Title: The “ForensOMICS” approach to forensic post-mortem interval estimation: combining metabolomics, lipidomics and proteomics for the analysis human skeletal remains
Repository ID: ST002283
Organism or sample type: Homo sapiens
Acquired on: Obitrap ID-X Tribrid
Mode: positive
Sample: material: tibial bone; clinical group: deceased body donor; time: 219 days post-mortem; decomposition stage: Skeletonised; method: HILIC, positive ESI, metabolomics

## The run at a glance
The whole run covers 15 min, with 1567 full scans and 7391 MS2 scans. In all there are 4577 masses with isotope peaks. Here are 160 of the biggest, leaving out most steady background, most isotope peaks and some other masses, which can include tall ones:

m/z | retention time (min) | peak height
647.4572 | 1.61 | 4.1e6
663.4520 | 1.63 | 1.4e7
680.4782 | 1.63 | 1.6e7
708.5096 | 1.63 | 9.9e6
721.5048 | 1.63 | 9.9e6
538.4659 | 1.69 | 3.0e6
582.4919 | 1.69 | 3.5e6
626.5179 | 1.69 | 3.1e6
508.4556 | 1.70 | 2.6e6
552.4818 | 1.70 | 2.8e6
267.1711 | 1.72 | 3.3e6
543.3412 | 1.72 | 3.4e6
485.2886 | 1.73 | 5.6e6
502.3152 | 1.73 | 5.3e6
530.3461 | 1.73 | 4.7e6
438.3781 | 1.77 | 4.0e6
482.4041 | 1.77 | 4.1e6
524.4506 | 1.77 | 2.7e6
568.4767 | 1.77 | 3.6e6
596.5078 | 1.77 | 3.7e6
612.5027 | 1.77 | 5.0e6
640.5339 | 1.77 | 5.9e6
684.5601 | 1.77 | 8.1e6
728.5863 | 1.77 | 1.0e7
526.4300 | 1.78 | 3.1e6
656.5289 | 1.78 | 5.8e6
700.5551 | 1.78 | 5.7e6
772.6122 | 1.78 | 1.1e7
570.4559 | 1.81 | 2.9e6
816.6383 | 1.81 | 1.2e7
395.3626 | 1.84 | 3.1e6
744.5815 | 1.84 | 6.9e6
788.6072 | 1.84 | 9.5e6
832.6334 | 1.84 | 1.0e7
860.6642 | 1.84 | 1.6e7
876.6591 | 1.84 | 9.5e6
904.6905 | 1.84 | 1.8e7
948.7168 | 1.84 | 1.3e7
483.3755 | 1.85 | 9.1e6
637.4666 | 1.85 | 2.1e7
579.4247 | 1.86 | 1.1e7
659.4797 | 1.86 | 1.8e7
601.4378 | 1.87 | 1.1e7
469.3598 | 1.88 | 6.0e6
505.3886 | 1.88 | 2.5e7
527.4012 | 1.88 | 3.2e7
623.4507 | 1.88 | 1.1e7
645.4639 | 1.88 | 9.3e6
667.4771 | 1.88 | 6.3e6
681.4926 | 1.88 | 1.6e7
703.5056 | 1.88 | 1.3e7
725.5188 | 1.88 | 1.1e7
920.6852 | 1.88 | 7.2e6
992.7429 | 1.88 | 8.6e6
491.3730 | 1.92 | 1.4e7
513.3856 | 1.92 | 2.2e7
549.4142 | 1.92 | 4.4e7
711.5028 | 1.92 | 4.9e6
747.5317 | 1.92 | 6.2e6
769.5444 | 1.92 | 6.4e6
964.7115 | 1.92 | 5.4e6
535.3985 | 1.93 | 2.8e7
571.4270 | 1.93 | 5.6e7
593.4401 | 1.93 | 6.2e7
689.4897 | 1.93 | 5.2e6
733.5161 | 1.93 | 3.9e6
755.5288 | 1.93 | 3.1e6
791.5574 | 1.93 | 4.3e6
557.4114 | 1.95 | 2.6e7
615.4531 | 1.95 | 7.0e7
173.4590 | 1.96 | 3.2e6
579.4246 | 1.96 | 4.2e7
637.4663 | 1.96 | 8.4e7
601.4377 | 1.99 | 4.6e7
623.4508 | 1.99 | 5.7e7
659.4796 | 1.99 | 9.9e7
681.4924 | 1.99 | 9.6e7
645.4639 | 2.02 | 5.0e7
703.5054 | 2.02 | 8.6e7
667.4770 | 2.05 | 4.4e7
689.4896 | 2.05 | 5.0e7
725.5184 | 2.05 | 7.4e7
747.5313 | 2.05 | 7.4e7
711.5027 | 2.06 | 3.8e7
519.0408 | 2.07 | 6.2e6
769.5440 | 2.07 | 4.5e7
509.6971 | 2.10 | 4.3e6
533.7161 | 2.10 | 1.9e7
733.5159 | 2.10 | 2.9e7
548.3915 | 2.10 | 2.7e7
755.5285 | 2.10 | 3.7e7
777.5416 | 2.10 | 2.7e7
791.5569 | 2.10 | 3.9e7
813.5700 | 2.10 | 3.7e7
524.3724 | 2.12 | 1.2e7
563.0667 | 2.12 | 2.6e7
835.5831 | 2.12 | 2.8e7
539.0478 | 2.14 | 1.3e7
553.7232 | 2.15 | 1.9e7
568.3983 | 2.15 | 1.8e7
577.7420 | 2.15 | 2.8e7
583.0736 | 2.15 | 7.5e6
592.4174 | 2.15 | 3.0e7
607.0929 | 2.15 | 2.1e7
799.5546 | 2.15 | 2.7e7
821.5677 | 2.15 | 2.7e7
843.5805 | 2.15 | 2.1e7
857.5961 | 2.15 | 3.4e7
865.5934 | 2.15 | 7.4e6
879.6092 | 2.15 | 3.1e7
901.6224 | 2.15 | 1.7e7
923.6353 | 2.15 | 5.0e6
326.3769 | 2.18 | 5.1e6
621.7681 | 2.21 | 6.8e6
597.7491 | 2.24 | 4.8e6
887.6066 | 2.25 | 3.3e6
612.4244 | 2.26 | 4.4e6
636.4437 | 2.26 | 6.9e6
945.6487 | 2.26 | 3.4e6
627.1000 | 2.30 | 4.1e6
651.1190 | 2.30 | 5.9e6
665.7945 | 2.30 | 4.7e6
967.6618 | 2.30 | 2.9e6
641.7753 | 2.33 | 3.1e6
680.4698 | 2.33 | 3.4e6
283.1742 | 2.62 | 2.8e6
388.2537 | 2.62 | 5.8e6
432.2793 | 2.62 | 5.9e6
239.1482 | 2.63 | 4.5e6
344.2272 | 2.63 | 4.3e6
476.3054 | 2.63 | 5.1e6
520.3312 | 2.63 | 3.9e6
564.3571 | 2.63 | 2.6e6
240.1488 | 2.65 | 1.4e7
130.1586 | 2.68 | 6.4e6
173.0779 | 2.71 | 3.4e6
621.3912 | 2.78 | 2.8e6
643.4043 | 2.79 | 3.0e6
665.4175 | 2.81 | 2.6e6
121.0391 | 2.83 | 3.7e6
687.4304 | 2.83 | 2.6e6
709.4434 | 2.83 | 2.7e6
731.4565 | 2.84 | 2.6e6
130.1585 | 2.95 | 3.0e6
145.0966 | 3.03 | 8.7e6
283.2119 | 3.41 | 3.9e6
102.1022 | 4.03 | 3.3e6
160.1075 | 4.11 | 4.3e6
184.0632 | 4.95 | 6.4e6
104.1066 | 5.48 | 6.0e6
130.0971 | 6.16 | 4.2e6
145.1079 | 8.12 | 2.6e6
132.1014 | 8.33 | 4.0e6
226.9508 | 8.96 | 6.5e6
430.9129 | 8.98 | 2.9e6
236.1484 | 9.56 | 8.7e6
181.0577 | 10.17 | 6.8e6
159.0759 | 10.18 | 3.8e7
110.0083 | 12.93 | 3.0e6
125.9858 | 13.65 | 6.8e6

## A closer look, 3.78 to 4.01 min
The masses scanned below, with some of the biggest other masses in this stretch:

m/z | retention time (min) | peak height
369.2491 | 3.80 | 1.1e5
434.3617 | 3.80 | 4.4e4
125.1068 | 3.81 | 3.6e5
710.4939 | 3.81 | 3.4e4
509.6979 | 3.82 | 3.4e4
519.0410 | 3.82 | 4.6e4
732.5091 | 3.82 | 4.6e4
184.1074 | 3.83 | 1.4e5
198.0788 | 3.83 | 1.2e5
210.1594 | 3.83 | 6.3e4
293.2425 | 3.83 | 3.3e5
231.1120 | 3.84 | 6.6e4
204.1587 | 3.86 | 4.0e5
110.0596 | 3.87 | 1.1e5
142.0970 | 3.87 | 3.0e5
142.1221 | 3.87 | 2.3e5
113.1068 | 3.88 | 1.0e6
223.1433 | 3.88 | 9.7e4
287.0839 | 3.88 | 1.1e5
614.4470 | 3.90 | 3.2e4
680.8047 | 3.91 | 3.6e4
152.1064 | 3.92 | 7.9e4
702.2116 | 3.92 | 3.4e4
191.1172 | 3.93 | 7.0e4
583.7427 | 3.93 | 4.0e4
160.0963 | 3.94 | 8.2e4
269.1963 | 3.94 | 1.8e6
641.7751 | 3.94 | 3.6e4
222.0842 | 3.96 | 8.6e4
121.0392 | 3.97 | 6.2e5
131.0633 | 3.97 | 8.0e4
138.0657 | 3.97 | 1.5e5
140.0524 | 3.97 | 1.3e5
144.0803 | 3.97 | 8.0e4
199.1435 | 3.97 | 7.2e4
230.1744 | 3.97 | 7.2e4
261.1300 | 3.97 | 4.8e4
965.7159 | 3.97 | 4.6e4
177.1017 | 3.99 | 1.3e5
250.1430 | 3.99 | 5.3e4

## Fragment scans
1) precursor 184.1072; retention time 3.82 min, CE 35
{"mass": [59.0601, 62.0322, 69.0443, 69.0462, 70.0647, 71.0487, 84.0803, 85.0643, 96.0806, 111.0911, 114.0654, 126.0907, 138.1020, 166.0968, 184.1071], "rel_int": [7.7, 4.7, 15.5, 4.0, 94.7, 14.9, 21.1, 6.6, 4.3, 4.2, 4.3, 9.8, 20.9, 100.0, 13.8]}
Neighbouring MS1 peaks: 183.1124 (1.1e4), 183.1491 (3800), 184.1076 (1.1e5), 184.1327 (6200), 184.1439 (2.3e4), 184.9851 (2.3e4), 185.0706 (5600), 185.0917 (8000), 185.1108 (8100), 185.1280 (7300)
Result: The ion is C8H14N3O2+. Estimated probability 0.99.
Assigned peaks: 59.0601 C2H7N2+; 69.0443 C3H5N2+; 70.0647 C4H8N+; 71.0487 C4H7O+; 84.0803 C5H10N+; 85.0643 C5H9O+ loss of C3H5N3O; 96.0806 C6H10N+ loss of C2H4N2O2; 111.0911 C6H11N2+ loss of C2H3NO2; 114.0654 C4H8N3O+ loss of C4H6O; 126.0907 C7H12NO+ loss of CH2N2O; 138.1020 C7H12N3+ loss of CH2O2; 166.0968 C8H12N3O+ loss of H2O; 184.1071 C8H14N3O2+ precursor

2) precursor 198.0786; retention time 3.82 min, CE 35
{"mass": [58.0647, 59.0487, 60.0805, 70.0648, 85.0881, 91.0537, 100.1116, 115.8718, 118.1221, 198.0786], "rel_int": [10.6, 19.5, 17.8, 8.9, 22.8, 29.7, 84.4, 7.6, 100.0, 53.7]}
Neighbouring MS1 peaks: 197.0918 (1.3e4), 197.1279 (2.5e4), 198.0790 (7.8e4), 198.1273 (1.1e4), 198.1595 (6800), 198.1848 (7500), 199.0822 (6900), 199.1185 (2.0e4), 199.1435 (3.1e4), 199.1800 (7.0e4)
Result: Best ion formula, uncertain: C6H16NO4S+. Estimated probability 0.83. Class: Organic sulfuric acids and derivatives.
Ranked candidates for C6H16NO4S [M]+: CC(C[N+](C)(C)C)OS(=O)(=O)O (in silico) (0.21); something else (0.79)
Assigned peaks: 58.0647 C3H8N+; 59.0487 C3H7O+; 60.0805 C3H10N+; 70.0648 C4H8N+; 100.1116 C6H14N+ loss of H2O4S; 118.1221 C6H16NO+ loss of SO3; 198.0786 C6H16NO4S+ precursor

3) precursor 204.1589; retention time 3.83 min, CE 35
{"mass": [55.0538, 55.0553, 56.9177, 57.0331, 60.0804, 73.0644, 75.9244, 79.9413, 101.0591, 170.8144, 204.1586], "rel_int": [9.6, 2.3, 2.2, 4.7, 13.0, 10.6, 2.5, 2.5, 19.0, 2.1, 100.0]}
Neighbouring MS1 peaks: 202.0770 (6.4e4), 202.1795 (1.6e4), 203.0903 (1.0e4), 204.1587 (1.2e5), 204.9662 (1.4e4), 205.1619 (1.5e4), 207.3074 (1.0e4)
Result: The ion is C10H22NO3+. Estimated probability 1.00.
Assigned peaks: 55.0538 C4H7+; 57.0331 C3H5O+; 60.0804 C3H10N+; 73.0644 C4H9O+; 101.0591 C5H9O2+; 204.1586 C10H22NO3+ precursor

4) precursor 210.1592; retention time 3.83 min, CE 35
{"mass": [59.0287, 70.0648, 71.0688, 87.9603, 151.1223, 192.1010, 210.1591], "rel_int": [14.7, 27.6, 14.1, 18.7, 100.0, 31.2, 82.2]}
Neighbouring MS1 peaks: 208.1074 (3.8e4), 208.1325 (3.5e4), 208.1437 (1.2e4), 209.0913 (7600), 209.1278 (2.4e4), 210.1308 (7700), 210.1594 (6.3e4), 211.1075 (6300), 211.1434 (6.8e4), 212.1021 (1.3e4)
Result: The ion is C11H20N3O+. This ion alone may not settle the call. Estimated probability 0.95.
Assigned peaks: 70.0648 C4H8N+; 151.1223 C9H15N2+ loss of C2H5NO; 210.1591 C11H20N3O+ precursor

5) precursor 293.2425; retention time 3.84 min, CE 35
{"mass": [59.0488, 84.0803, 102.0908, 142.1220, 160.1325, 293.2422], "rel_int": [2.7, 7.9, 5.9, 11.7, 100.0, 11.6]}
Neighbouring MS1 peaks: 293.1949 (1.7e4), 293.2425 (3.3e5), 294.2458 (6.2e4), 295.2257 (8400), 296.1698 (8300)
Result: C14H32N2O4, seen as [M+H]+. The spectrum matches Edetol, CC(O)CN(CCN(CC(C)O)CC(C)O)CC(C)O (MSI level 2).
Assigned peaks: 59.0488 C3H7O+; 84.0803 C5H10N+; 102.0908 C5H12NO+; 142.1220 C8H16NO+; 160.1325 C8H18NO2+ (*CCN(CC(C)O)CC(C)O); 293.2422 C14H33N2O4+ precursor

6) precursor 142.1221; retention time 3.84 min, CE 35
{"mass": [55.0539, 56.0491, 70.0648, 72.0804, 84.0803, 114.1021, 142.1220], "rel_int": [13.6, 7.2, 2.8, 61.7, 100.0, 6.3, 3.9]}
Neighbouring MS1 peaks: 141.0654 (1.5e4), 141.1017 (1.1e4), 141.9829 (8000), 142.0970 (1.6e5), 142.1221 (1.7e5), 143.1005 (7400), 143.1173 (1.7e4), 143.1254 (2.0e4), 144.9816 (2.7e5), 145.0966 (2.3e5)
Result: The ion is C8H16NO+. May be an in-source fragment. Estimated probability 1.00.
Assigned peaks: 55.0539 C4H7+ loss of C4H9NO; 56.0491 C3H6N+ loss of C5H10O; 72.0804 C4H10N+ loss of C4H6O; 84.0803 C5H10N+ loss of C3H6O; 142.1220 C8H16NO+ precursor

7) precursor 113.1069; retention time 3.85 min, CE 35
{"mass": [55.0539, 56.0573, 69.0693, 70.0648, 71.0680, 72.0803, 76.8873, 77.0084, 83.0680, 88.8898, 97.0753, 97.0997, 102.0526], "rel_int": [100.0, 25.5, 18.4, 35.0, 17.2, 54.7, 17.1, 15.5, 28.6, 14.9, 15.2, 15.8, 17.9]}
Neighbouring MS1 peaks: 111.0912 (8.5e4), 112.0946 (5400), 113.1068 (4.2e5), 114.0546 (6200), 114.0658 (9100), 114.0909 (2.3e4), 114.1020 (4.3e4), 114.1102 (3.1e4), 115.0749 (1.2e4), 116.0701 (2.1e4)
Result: The ion is C6H13N2+. Estimated probability 0.99.
Assigned peaks: 55.0539 C4H7+ loss of C2H6N2; 69.0693 C5H9+ loss of CH4N2; 70.0648 C4H8N+ loss of C2H5N; 72.0803 C4H10N+ loss of C2H3N; 97.0753 C5H9N2+ loss of CH4

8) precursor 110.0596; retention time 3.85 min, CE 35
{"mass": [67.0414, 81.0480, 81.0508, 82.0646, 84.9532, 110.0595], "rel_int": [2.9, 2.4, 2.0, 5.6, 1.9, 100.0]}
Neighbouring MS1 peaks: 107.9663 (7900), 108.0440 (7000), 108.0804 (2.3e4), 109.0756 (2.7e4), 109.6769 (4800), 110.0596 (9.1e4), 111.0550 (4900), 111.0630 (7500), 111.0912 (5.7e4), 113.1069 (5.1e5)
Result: Ion C6H8NO+, likely [M+H]+ of C6H7NO; structure open. Estimated probability 0.85.
Ranked candidates for C6H7NO [M+H]+: Cn1cccc1C=O (0.41); 5-methyl-4-methylidene-2H-pyrrol-3-one, C=C1C(=O)CN=C1C (0.04); something else (0.55)
Assigned peaks: 82.0646 C5H8N+ loss of CO; 110.0595 C6H8NO+ precursor

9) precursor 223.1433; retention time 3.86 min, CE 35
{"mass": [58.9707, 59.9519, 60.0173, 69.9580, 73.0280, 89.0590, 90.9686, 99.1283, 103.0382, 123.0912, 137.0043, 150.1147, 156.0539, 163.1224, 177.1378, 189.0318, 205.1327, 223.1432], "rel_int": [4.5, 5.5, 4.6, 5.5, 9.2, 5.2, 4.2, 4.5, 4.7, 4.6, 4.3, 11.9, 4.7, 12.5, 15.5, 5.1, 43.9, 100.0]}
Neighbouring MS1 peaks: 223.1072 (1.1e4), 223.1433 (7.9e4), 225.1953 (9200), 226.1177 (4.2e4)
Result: The ion is C12H19N2O2+. Estimated probability 0.95.
Assigned peaks: 73.0280 C3H5O2+; 123.0912 C7H11N2+; 150.1147 C9H14N2+•; 163.1224 C10H15N2+ loss of C2H4O2; 177.1378 C11H17N2+ loss of CH2O2; 205.1327 C12H17N2O+ loss of H2O; 223.1432 C12H19N2O2+ precursor

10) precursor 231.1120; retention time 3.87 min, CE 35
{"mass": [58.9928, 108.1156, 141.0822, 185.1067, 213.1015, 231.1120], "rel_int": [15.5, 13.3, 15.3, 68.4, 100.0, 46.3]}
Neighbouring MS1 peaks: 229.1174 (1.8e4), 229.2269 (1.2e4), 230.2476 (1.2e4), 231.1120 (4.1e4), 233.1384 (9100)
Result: Ion C13H15N2O2+, likely [M+H]+ of C13H14N2O2; structure open. Estimated probability 0.86.
Assigned peaks: 185.1067 C12H13N2+ loss of CH2O2; 213.1015 C13H13N2O+ loss of H2O; 231.1120 C13H15N2O2+ precursor

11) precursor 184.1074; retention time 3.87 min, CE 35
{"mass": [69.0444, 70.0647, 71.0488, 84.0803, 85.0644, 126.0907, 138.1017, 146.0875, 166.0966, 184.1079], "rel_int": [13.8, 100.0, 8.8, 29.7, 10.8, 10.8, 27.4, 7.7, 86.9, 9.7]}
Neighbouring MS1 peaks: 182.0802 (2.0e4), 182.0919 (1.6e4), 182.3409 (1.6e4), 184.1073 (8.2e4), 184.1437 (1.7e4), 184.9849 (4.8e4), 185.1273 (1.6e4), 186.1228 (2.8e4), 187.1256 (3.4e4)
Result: The ion is C8H14N3O2+. Estimated probability 0.99.
Assigned peaks: 69.0444 C3H5N2+; 70.0647 C4H8N+; 71.0488 C4H7O+; 84.0803 C5H10N+; 85.0644 C5H9O+ loss of C3H5N3O; 126.0907 C7H12NO+ loss of CH2N2O; 138.1017 C7H12N3+ loss of CH2O2; 166.0966 C8H12N3O+ loss of H2O; 184.1079 C8H14N3O2+ precursor

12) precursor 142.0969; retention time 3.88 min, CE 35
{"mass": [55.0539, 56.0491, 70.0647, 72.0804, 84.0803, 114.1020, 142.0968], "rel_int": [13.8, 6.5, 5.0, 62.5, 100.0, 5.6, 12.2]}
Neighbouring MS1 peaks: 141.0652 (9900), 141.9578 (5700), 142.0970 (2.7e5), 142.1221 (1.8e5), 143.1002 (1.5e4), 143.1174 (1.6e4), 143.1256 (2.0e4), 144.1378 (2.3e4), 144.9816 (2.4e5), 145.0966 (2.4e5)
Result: Ion C6H12N3O+, likely [M+H]+ of C6H11N3O; structure open. Estimated probability 0.88.
Ranked candidates for C6H11N3O [M+H]+: 2-amino-4-propan-2-yl-1,4-dihydroimidazol-5-one, CC(C)C1N=C(N)NC1=O (0.04); 2-amino-4-propyl-1,4-dihydroimidazol-5-one, CCCC1N=C(N)NC1=O (0.03); 4-amino-5-ethyl-5-methyl-1H-imidazol-2-one, CCC1(C)NC(=O)N=C1N (0.03); 2-amino-4-ethyl-4-methyl-1H-imidazol-5-one, CCC1(C)N=C(N)NC1=O (0.03); something else (0.87)
Assigned peaks: 55.0539 C4H7+ loss of C2H5N3O; 56.0491 C3H6N+ loss of C3H6N2O; 70.0647 C4H8N+ loss of C2H4N2O; 72.0804 C4H10N+ loss of C2H2N2O; 84.0803 C5H10N+ loss of CH2N2O; 114.1020 C5H12N3+ loss of CO; 142.0968 C6H12N3O+ precursor

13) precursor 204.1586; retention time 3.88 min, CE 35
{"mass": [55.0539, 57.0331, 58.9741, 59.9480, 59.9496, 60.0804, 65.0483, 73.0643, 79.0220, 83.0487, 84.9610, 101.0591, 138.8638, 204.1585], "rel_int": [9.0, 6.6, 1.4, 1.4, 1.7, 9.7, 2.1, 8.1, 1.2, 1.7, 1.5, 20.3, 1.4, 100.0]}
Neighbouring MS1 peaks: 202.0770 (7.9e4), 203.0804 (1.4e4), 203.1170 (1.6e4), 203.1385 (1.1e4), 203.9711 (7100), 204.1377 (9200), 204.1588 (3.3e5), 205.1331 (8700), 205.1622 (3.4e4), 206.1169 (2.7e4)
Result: The ion is C10H22NO3+. Estimated probability 1.00.
Assigned peaks: 55.0539 C4H7+; 57.0331 C3H5O+; 60.0804 C3H10N+; 73.0643 C4H9O+; 83.0487 C5H7O+; 101.0591 C5H9O2+; 204.1585 C10H22NO3+ precursor

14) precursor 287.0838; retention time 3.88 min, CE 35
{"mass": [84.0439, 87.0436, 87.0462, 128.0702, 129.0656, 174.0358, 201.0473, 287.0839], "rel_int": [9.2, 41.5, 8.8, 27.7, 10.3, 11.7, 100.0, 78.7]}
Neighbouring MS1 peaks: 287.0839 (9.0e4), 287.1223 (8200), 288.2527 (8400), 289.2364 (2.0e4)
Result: Best ion formula, uncertain: C15H15N2O2S+. Estimated probability 0.64.
Assigned peaks: 84.0439 C4H6NO+; 87.0436 C4H7O2+; 128.0702 C6H10NO2+; 129.0656 C5H9N2O2+; 174.0358 C10H8NS+; 201.0473 C11H9N2S+ loss of C4H6O2; 287.0839 C15H15N2O2S+ precursor

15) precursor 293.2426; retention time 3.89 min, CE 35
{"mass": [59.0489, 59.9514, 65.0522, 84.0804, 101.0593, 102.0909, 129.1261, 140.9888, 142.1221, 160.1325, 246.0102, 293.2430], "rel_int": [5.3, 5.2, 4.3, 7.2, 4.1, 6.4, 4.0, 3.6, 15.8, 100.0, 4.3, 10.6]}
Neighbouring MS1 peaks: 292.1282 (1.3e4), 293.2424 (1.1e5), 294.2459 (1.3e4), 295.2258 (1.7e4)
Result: [M+H]+ of Edetol (C14H32N2O4); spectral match. CC(O)CN(CCN(CC(C)O)CC(C)O)CC(C)O.
Assigned peaks: 59.0489 C3H7O+; 84.0804 C5H10N+; 102.0909 C5H12NO+; 142.1221 C8H16NO+; 160.1325 C8H18NO2+ (*CCN(CC(C)O)CC(C)O); 293.2430 C14H33N2O4+ precursor

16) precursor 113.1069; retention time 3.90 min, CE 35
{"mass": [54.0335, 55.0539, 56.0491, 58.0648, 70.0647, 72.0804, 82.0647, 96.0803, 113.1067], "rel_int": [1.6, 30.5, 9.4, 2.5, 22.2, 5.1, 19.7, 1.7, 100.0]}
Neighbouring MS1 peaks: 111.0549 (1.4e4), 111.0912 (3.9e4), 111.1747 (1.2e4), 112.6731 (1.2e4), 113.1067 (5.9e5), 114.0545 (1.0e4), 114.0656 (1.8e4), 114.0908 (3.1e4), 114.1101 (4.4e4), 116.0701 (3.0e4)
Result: Ion C6H13N2+, likely [M+H]+ of C6H12N2; structure open. Estimated probability 0.95.
Assigned peaks: 54.0335 C3H4N+ loss of C3H9N; 55.0539 C4H7+ loss of C2H6N2; 56.0491 C3H6N+ loss of C3H7N; 58.0648 C3H8N+ loss of C3H5N; 70.0647 C4H8N+ loss of C2H5N; 72.0804 C4H10N+ loss of C2H3N; 82.0647 C5H8N+ loss of CH5N; 96.0803 C6H10N+ loss of NH3; 113.1067 C6H13N2+ precursor

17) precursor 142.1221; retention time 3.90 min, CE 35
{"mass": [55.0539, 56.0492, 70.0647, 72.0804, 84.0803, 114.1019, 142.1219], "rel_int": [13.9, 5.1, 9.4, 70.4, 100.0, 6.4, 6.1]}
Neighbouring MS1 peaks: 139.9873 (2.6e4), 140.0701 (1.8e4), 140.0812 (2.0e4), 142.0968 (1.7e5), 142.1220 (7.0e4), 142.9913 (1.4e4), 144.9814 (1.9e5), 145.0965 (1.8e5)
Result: The ion is C8H16NO+. May be an in-source fragment. Estimated probability 1.00.
Assigned peaks: 55.0539 C4H7+ loss of C4H9NO; 56.0492 C3H6N+ loss of C5H10O; 70.0647 C4H8N+ loss of C4H8O; 72.0804 C4H10N+ loss of C4H6O; 84.0803 C5H10N+ loss of C3H6O; 142.1219 C8H16NO+ precursor

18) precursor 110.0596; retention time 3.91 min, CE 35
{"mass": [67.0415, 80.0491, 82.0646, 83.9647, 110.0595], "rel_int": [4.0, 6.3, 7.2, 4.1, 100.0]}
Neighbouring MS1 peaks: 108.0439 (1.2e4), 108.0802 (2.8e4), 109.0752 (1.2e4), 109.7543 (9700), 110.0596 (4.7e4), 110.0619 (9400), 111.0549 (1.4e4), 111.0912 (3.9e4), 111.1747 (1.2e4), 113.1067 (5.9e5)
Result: Ion C6H8NO+, likely [M+H]+ of C6H7NO; structure open. Estimated probability 0.94.
Ranked candidates for C6H7NO [M+H]+: Cn1cccc1C=O (0.42); something else (0.58)
Assigned peaks: 80.0491 C5H6N+ loss of CH2O; 82.0646 C5H8N+ loss of CO; 110.0595 C6H8NO+ precursor

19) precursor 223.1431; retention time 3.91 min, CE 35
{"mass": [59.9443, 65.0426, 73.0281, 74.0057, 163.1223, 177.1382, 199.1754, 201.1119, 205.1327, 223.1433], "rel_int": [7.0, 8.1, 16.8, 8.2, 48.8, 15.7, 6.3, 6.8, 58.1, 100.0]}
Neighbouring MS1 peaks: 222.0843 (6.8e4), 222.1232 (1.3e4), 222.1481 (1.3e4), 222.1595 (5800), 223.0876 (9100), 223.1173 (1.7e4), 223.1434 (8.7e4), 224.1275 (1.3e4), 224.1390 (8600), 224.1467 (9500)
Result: The ion is C12H19N2O2+. Estimated probability 0.99.
Assigned peaks: 73.0281 C3H5O2+; 163.1223 C10H15N2+ loss of C2H4O2; 177.1382 C11H17N2+ loss of CH2O2; 205.1327 C12H17N2O+ loss of H2O; 223.1433 C12H19N2O2+ precursor

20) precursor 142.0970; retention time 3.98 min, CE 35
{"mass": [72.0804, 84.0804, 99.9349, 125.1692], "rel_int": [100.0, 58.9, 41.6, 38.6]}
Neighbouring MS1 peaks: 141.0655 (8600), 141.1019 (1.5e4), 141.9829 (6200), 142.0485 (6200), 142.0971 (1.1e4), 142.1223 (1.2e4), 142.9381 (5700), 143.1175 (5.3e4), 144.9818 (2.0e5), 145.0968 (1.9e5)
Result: Ion C6H12N3O+, likely [M+H]+ of C6H11N3O; structure open. Estimated probability 0.90. The spectrum may be mixed.
Ranked candidates for C6H11N3O [M+H]+: 5-propan-2-yl-2,5-dihydro-1H-1,2,4-triazin-6-one, CC(C)C1N=CNNC1=O (0.08); 1-oxa-2,8,10-triazaspiro[4.5]dec-2-ene, C1=NOC2(C1)CCNCN2 (0.04); something else (0.88)
Assigned peaks: 72.0804 C4H10N+ loss of C2H2N2O; 84.0804 C5H10N+ loss of CH2N2O

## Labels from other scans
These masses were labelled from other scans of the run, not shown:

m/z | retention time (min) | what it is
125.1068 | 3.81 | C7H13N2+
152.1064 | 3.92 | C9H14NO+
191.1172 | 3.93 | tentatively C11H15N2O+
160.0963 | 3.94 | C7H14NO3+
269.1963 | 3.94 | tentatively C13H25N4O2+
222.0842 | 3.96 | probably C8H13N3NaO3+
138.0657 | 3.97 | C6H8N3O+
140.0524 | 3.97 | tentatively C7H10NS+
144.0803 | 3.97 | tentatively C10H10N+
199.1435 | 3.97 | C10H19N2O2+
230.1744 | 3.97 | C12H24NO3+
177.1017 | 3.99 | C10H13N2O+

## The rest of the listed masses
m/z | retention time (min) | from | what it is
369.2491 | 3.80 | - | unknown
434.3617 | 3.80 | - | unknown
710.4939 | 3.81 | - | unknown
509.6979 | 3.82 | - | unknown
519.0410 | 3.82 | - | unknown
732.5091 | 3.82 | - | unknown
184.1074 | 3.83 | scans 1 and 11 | C8H14N3O2+
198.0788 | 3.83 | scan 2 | tentatively C6H16NO4S+
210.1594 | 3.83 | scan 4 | probably C11H20N3O+
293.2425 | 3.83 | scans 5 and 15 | putatively Edetol, C14H32N2O4 [M+H]+, usually a lab contaminant
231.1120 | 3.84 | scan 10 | probably C13H14N2O2 [M+H]+
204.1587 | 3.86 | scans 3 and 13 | C10H22NO3+
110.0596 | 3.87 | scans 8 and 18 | probably C6H7NO [M+H]+
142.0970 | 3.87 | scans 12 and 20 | probably C6H11N3O [M+H]+
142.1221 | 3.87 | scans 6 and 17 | C8H16NO+
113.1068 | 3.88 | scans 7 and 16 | probably C6H12N2 [M+H]+
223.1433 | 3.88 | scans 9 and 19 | C12H19N2O2+
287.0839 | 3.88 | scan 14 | tentatively C15H15N2O2S+
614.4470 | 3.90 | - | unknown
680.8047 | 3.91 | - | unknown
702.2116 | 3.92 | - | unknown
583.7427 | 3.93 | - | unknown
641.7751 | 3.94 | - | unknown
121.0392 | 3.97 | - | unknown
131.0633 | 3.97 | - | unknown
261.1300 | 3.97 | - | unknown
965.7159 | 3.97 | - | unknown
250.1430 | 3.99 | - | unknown